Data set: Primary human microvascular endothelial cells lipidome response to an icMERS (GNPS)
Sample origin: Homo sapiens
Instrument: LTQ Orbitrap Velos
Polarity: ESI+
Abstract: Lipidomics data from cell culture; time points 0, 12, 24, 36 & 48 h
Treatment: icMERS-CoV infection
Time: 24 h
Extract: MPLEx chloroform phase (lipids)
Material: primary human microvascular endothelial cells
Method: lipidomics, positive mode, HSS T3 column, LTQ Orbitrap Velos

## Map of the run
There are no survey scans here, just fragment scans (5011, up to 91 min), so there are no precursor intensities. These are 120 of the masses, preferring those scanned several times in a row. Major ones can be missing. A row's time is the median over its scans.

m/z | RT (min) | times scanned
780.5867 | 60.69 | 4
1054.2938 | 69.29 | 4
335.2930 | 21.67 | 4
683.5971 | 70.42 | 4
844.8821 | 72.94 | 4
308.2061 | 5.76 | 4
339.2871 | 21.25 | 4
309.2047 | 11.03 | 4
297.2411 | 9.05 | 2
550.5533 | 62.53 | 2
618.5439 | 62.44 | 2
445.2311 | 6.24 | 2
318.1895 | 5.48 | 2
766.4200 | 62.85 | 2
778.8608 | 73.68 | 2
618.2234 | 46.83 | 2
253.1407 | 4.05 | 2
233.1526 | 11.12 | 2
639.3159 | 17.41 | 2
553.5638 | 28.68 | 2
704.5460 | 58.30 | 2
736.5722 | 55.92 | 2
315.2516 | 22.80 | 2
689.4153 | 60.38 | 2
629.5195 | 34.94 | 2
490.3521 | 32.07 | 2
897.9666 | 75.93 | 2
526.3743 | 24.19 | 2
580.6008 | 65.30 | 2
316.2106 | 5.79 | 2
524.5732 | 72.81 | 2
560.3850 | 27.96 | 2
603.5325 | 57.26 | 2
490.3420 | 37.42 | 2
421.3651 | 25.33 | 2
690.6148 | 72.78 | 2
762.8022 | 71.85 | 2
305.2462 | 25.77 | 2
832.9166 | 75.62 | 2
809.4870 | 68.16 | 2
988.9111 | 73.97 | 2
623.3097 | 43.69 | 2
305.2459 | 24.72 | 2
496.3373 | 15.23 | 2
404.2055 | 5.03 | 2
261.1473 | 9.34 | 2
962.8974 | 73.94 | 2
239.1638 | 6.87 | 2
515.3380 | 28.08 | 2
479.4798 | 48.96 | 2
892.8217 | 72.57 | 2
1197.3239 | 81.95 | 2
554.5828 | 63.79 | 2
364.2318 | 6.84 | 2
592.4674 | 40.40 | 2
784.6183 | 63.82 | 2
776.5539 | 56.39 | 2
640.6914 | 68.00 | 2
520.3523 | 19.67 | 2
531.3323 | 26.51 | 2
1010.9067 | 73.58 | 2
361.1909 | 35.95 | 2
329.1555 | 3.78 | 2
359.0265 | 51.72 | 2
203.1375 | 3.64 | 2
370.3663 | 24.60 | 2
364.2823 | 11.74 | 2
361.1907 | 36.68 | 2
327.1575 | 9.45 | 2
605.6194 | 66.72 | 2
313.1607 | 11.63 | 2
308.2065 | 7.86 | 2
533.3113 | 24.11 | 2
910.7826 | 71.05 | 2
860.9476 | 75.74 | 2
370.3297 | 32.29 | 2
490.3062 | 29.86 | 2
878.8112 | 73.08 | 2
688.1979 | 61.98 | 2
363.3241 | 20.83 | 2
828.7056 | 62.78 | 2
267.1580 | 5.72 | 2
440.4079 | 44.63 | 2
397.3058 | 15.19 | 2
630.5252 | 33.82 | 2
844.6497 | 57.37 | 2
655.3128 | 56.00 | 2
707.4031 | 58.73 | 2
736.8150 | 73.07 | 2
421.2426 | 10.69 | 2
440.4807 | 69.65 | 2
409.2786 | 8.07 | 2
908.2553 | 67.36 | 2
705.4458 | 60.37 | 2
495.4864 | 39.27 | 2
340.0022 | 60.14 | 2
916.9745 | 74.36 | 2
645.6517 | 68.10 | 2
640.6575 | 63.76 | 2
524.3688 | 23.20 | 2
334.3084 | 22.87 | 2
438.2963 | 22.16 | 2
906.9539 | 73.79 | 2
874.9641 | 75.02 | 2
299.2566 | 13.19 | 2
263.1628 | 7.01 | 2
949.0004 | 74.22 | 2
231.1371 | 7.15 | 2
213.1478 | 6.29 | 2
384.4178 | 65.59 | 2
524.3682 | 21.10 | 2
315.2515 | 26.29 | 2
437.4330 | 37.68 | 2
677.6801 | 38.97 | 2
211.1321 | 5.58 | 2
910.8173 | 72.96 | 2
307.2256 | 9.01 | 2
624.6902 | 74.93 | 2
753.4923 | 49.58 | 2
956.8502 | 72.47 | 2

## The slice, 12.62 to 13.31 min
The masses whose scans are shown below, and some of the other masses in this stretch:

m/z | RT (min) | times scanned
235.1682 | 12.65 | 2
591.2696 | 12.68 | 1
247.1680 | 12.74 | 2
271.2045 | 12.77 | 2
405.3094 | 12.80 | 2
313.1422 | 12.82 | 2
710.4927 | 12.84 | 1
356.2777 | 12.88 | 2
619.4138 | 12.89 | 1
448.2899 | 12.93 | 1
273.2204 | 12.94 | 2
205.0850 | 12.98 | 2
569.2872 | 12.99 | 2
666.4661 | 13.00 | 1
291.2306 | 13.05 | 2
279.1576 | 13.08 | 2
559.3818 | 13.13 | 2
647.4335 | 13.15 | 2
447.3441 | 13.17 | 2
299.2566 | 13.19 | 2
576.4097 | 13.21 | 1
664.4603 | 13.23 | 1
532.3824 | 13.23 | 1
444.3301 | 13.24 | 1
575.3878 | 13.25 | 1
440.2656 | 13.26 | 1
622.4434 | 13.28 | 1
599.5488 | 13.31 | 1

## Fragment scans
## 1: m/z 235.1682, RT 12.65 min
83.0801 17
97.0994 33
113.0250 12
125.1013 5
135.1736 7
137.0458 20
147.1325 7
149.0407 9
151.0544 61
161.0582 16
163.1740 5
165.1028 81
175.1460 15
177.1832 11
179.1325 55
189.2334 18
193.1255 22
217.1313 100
Ion formula probably C15H23O2+. A better scan would help confirm this. Some main peaks are unassigned, so the spectrum may be mixed.

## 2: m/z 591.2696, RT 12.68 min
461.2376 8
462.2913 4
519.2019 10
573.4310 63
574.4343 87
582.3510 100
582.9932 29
Ion formula probably C36H40NaO6+. Another ion of the same compound would help confirm this. Some main peaks are unassigned, so the spectrum may be mixed.

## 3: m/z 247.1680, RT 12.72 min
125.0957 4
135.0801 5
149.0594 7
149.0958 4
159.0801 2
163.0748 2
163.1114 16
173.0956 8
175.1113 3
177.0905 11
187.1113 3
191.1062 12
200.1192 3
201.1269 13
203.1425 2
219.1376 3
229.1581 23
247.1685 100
Likely formula C16H22O2 ([M+H]+, ion C16H23O2+).
Fragment ions:
- 247.1685 precursor
- 229.1581 C16H21O+
- 219.1376 C14H19O2+
- 203.1425 C14H19O+
- 201.1269 C14H17O+
- 200.1192 C14H16O+•
- 191.1062 C12H15O2+
- 187.1113 C13H15O+
- 177.0905 C11H13O2+
- 175.1113 C12H15O+
- 173.0956 C12H13O+
- 163.1114 C11H15O+
- 163.0748 C10H11O2+
- 159.0801 C11H11O+
- 149.0958 C10H13O+
- 149.0594 C9H9O2+
- 135.0801 C9H11O+
- 125.0957 C8H13O+

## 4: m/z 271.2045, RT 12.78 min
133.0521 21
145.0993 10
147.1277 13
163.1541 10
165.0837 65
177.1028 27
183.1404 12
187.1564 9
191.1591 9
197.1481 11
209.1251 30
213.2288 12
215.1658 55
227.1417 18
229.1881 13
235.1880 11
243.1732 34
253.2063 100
The ion is C19H27O+. A better scan would help confirm this. Some main peaks are unassigned, so the spectrum may be mixed.

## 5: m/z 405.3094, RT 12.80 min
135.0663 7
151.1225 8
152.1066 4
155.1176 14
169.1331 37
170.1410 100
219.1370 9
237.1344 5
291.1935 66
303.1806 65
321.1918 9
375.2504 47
Fragments with one fitting formula: 169.1331 C9H17N2O+, 155.1176 C8H15N2O+, 151.1225 C9H15N2+, 135.0663 C6H7N4+.

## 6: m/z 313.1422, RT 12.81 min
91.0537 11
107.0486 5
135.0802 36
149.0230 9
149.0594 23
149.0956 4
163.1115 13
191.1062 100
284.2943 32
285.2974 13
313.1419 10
Likely formula C19H20O4 ([M+H]+, ion C19H21O4+).
Fragment ions:
- 313.1419 precursor
- 191.1062 C12H15O2+
- 163.1115 C11H15O+
- 149.0956 C10H13O+
- 149.0594 C9H9O2+
- 149.0230 C8H5O3+
- 135.0802 C9H11O+
- 107.0486 C7H7O+
- 91.0537 C7H7+

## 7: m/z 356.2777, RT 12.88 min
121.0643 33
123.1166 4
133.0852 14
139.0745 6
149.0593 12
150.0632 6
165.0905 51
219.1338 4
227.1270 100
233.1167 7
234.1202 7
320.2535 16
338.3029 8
[M+NH4]+ of C20H34O4; best candidate, uncertain: CC(C)(C)CC(C)(C)c1ccc(OCCOCCOCCO)cc1.
Possible structures for C20H34O4 [M+NH4]+ (probability):
- CC(C)(C)CC(C)(C)c1ccc(OCCOCCOCCO)cc1 50%
- CCCCCC(C)(C)c1ccc(OCCOCCOCCO)cc1 6%
- something else 44%
Fragment ions:
- 227.1270 C12H19O4+
- 165.0905 C10H13O2+
- 149.0593 C9H9O2+
- 139.0745 C8H11O2+
- 123.1166 C9H15+
- 121.0643 C8H9O+

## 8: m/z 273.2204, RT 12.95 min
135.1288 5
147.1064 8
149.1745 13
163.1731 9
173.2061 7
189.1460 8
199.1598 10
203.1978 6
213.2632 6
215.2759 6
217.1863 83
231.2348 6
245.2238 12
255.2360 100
The ion is C19H29O+. A better scan would help confirm this. Some main peaks are unassigned, so the spectrum may be mixed.

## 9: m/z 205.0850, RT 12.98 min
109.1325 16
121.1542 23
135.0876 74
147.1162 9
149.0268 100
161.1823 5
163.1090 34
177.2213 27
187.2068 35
Ion formula probably C12H13O3+. A better scan would help confirm this. Some main peaks are unassigned, so the spectrum may be mixed.

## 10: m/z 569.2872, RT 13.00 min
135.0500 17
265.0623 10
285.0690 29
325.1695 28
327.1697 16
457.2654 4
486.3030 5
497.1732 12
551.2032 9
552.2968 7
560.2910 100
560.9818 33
Ion formula probably C36H41O6+. A better scan would help confirm this. Some main peaks are unassigned, so the spectrum may be mixed.

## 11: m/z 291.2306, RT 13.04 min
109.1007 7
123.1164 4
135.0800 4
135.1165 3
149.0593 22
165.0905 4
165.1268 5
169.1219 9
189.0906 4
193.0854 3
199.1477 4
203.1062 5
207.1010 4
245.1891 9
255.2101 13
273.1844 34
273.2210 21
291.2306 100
Likely formula C19H30O2 ([M+H]+, ion C19H31O2+).
Fragment ions:
- 291.2306 precursor
- 273.2210 C19H29O+
- 255.2101 C19H27+
- 245.1891 C17H25O+
- 169.1219 C10H17O2+
- 165.1268 C11H17O+
- 165.0905 C10H13O2+
- 149.0593 C9H9O2+
- 135.1165 C10H15+
- 135.0800 C9H11O+
- 123.1164 C9H15+
- 109.1007 C8H13+

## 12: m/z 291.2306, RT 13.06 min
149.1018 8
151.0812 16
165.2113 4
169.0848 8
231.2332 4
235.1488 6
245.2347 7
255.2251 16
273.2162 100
Likely formula C19H30O2 ([M+H]+, ion C19H31O2+).

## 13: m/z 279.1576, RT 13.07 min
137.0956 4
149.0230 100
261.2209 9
Likely formula C16H22O4 ([M+H]+, ion C16H23O4+). Likely class: Benzene and substituted derivatives.
Possible structures for C16H22O4 [M+H]+ (probability):
- Dibutyl phthalate, CCCCOC(=O)c1ccccc1C(=O)OCCCC 19%
- Diisobutyl phthalate, CC(C)COC(=O)c1ccccc1C(=O)OCC(C)C 9%
- Octyl hydrogen phthalate, CCCCCCCCOC(=O)c1ccccc1C(=O)O 8%
- MEHP, CCCCC(CC)COC(=O)c1ccccc1C(=O)O 8%
- di-sec-butyl phthalate, CCC(C)OC(=O)c1ccccc1C(=O)OC(C)CC 3%
- something else 53%
Fragment ions:
- 149.0230 C8H5O3+
- 137.0956 C9H13O+

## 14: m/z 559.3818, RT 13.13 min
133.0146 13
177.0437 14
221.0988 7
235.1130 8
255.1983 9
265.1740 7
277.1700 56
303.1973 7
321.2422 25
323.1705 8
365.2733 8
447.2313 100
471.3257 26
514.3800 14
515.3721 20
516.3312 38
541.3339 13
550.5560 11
The ion is C30H55O9+. A better scan would help confirm this. Some main peaks are unassigned, so the spectrum may be mixed.

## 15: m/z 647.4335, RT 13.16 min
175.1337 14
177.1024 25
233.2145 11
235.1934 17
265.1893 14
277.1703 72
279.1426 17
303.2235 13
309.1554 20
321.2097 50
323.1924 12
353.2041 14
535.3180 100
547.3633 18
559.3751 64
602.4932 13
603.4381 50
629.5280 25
The ion is C34H63O11+. A better scan would help confirm this. Some main peaks are unassigned, so the spectrum may be mixed.

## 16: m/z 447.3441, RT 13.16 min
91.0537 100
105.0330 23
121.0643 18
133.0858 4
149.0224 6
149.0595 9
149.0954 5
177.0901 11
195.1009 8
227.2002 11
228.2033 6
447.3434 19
Ion formula probably C28H47O4+.
Fragment ions:
- 447.3434 precursor
- 227.2002 C14H27O2+
- 195.1009 C11H15O3+
- 177.0901 C11H13O2+
- 149.0954 C10H13O+
- 149.0595 C9H9O2+
- 149.0224 C8H5O3+
- 121.0643 C8H9O+
- 105.0330 C7H5O+
- 91.0537 C7H7+

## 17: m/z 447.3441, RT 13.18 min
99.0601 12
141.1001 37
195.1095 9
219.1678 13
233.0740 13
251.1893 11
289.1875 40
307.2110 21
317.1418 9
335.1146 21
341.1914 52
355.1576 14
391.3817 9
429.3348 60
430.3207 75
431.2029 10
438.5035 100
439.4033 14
Ion formula probably C28H47O4+. A better scan would help confirm this. Some main peaks are unassigned, so the spectrum may be mixed.

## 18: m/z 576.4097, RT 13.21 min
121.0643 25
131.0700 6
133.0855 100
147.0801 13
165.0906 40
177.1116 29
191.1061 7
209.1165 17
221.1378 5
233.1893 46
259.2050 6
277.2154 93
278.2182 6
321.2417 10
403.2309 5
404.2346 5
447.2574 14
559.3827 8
[M+NH4]+ of C30H54O9; best candidate, uncertain: Anapoe-X-114, CC(C)(C)CC(C)(C)c1ccc(OCCOCCOCCOCCOCCOCCOCCOCCO)cc1.
Possible structures for C30H54O9 [M+NH4]+ (probability):
- Anapoe-X-114, CC(C)(C)CC(C)(C)c1ccc(OCCOCCOCCOCCOCCOCCOCCOCCO)cc1 61%
- something else 39%
Fragment ions:
- 559.3827 C30H55O9+
- 447.2574 C22H39O9+
- 403.2309 C20H35O8+
- 277.2154 C18H29O2+
- 259.2050 C18H27O+
- 233.1893 C16H25O+
- 221.1378 C10H21O5+
- 209.1165 C12H17O3+
- 191.1061 C12H15O2+
- 177.1116 C8H17O4+
- 165.0906 C10H13O2+
- 147.0801 C10H11O+
- 133.0855 C6H13O3+
- 131.0700 C6H11O3+
- 121.0643 C8H9O+

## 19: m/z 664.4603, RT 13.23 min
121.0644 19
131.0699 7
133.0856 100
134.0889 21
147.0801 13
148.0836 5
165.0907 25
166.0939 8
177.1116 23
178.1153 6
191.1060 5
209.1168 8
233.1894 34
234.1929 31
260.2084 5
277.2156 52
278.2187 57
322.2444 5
Tentatively Oxtoxynol-10, CC(C)(C)CC(C)(C)c1ccc(OCCOCCOCCOCCOCCOCCOCCOCCOCCOCCO)cc1 or a related isomer (C34H62O11, [M+NH4]+). Likely class: Benzene and substituted derivatives.
Possible structures for C34H62O11 [M+NH4]+ (probability):
- Oxtoxynol-10, CC(C)(C)CC(C)(C)c1ccc(OCCOCCOCCOCCOCCOCCOCCOCCOCCOCCO)cc1 36%
- CCCCCCCCc1ccc(OCCOCCOCCOCCOCCOCCOCCOCCOCCOCCO)cc1 8%
- CCCCCC(C)(C)c1ccc(OCCOCCOCCOCCOCCOCCOCCOCCOCCOCCO)cc1 5%
- something else 51%
Fragment ions:
- 277.2156 C18H29O2+
- 233.1894 C16H25O+
- 209.1168 C12H17O3+
- 191.1060 C12H15O2+
- 177.1116 C8H17O4+
- 165.0907 C10H13O2+
- 147.0801 C10H11O+
- 133.0856 C6H13O3+
- 131.0699 C6H11O3+
- 121.0644 C8H9O+

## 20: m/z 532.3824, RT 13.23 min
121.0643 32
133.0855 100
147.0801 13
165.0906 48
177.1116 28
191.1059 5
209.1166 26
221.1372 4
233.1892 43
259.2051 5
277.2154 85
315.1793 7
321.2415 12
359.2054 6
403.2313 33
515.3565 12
[M+NH4]+ of C28H50O8, probably CC(C)(C)CC(C)(C)c1ccc(OCCOCCOCCOCCOCCOCCOCCO)cc1. Likely class: Benzene and substituted derivatives.
Possible structures for C28H50O8 [M+NH4]+ (probability):
- CC(C)(C)CC(C)(C)c1ccc(OCCOCCOCCOCCOCCOCCOCCO)cc1 74%
- something else 26%
Fragment ions:
- 515.3565 C28H51O8+
- 403.2313 C20H35O8+ from *c1ccc(OCCOCCOCCOCCOCCOCCOCCO)cc1
- 359.2054 C18H31O7+
- 315.1793 C16H27O6+
- 277.2154 C18H29O2+ from *CCOCCOc1ccc(C(C)(C)CC(C)(C)C)cc1
- 259.2051 C18H27O+
- 233.1892 C16H25O+ from *CCOc1ccc(C(C)(C)CC(C)(C)C)cc1
- 209.1166 C12H17O3+
- 191.1059 C12H15O2+
- 165.0906 C10H13O2+
- 147.0801 C10H11O+
- 121.0643 C8H9O+

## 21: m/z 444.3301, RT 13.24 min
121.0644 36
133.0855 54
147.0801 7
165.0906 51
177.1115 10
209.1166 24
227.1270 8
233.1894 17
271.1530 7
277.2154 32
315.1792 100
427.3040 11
[M+NH4]+ of C24H42O6, probably CC(C)(C)CC(C)(C)c1ccc(OCCOCCOCCOCCOCCO)cc1.
Possible structures for C24H42O6 [M+NH4]+ (probability):
- CC(C)(C)CC(C)(C)c1ccc(OCCOCCOCCOCCOCCO)cc1 71%
- CCCCCC(C)(C)c1ccc(OCCOCCOCCOCCOCCO)cc1 4%
- something else 25%
Fragment ions:
- 427.3040 C24H43O6+
- 315.1792 C16H27O6+ from *c1ccc(OCCOCCOCCOCCOCCO)cc1
- 271.1530 C14H23O5+
- 233.1894 C16H25O+ from *CCOc1ccc(C(C)(C)CC(C)(C)C)cc1
- 227.1270 C12H19O4+
- 209.1166 C12H17O3+
- 165.0906 C10H13O2+
- 147.0801 C10H11O+
- 121.0644 C8H9O+

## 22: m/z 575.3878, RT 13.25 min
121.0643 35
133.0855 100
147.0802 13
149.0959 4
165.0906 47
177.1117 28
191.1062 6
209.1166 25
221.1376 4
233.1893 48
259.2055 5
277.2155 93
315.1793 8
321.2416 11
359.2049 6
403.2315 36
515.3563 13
Fragments with one fitting formula: 165.0906 C10H13O2+, 133.0855 C6H13O3+, 121.0643 C8H9O+.

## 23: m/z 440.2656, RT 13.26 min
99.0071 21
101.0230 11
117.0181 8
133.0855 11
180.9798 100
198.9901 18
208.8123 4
Likely Docusate, CCCCC(CC)COC(=O)CC(C(=O)OCC(CC)CCCC)S(=O)(=O)O or a close isomer (C20H38O7S, [M+NH4]+). Likely class: Fatty Acyls.
Possible structures for C20H38O7S [M+NH4]+ (probability):
- Docusate, CCCCC(CC)COC(=O)CC(C(=O)OCC(CC)CCCC)S(=O)(=O)O 26%
- 1,4-dioctoxy-1,4-dioxobutane-2-sulfonic acid, CCCCCCCCOC(=O)CC(C(=O)OCCCCCCCC)S(=O)(=O)O 8%
- CCCC(C)C(CC)OC(=O)CC(C(=O)OC(CC)C(C)CCC)S(=O)(=O)O 6%
- 1,4-di(octan-2-yloxy)-1,4-dioxobutane-2-sulfonic acid, CCCCCCC(C)OC(=O)CC(C(=O)OC(C)CCCCCC)S(=O)(=O)O 5%
- 1,4-di(octan-3-yloxy)-1,4-dioxobutane-2-sulfonic acid, CCCCCC(CC)OC(=O)CC(C(=O)OC(CC)CCCCC)S(=O)(=O)O 4%
- something else 51%
Fragment ions:
- 198.9901 C4H7O7S+
- 180.9798 C4H5O6S+
- 133.0855 C6H13O3+
- 117.0181 C4H5O4+
- 101.0230 C4H5O3+
- 99.0071 C4H3O3+

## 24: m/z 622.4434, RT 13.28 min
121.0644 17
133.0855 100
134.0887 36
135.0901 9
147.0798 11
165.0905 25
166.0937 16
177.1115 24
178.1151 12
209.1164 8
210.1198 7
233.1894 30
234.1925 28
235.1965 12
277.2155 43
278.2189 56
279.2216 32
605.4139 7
Ion formula probably C32H62NO10+. What was isolated is the M+2 isotope of that ion.

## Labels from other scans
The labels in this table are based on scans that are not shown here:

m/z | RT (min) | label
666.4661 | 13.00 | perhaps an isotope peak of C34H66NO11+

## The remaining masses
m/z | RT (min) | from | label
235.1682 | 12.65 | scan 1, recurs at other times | tentatively C15H23O2+ (the spectrum may be mixed) (perhaps background, or a peak's tail)
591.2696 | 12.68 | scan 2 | tentatively C36H40NaO6+ (the spectrum may be mixed)
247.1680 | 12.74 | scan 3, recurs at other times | probably C16H22O2 [M+H]+ (perhaps background, or a peak's tail)
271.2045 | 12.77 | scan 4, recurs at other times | probably C19H27O+ (the spectrum may be mixed) (perhaps background, or a peak's tail)
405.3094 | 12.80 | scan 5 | not assigned
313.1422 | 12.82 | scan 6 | probably C19H20O4 [M+H]+
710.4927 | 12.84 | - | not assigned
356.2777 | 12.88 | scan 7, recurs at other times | tentatively CC(C)(C)CC(C)(C)c1ccc(OCCOCCOCCO)cc1, C20H34O4 [M+NH4]+, usually a lab contaminant (perhaps background, or a peak's tail)
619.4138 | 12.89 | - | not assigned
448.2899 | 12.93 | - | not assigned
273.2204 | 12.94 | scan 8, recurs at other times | probably C19H29O+ (the spectrum may be mixed) (perhaps background, or a peak's tail)
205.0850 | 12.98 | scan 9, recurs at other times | tentatively C12H13O3+ (the spectrum may be mixed) (perhaps background, or a peak's tail)
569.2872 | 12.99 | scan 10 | tentatively C36H41O6+ (the spectrum may be mixed)
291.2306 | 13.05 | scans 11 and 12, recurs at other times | probably C19H30O2 [M+H]+ (perhaps background, or a peak's tail)
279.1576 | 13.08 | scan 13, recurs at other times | probably C16H22O4 [M+H]+ (perhaps background, or a peak's tail)
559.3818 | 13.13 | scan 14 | probably C30H55O9+ (the spectrum may be mixed)
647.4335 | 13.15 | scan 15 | probably C34H63O11+ (the spectrum may be mixed)
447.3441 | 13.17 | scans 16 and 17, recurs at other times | tentatively C28H47O4+ (perhaps background, or a peak's tail)
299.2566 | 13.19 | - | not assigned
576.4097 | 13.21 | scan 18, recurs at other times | tentatively Anapoe-X-114, C30H54O9 [M+NH4]+, usually a lab contaminant (perhaps background, or a peak's tail)
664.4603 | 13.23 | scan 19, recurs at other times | tentatively Oxtoxynol-10 or an isomer, C34H62O11 [M+NH4]+, usually a lab contaminant (perhaps background, or a peak's tail)
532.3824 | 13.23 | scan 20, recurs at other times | likely CC(C)(C)CC(C)(C)c1ccc(OCCOCCOCCOCCOCCOCCOCCO)cc1, C28H50O8 [M+NH4]+, usually a lab contaminant (perhaps background, or a peak's tail)
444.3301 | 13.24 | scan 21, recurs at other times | likely CC(C)(C)CC(C)(C)c1ccc(OCCOCCOCCOCCOCCO)cc1, C24H42O6 [M+NH4]+, usually a lab contaminant (perhaps background, or a peak's tail)
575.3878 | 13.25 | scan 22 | not assigned
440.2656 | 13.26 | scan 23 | likely Docusate or an isomer, C20H38O7S [M+NH4]+, usually a lab contaminant
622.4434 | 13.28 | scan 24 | perhaps an isotope peak of C32H62NO10+
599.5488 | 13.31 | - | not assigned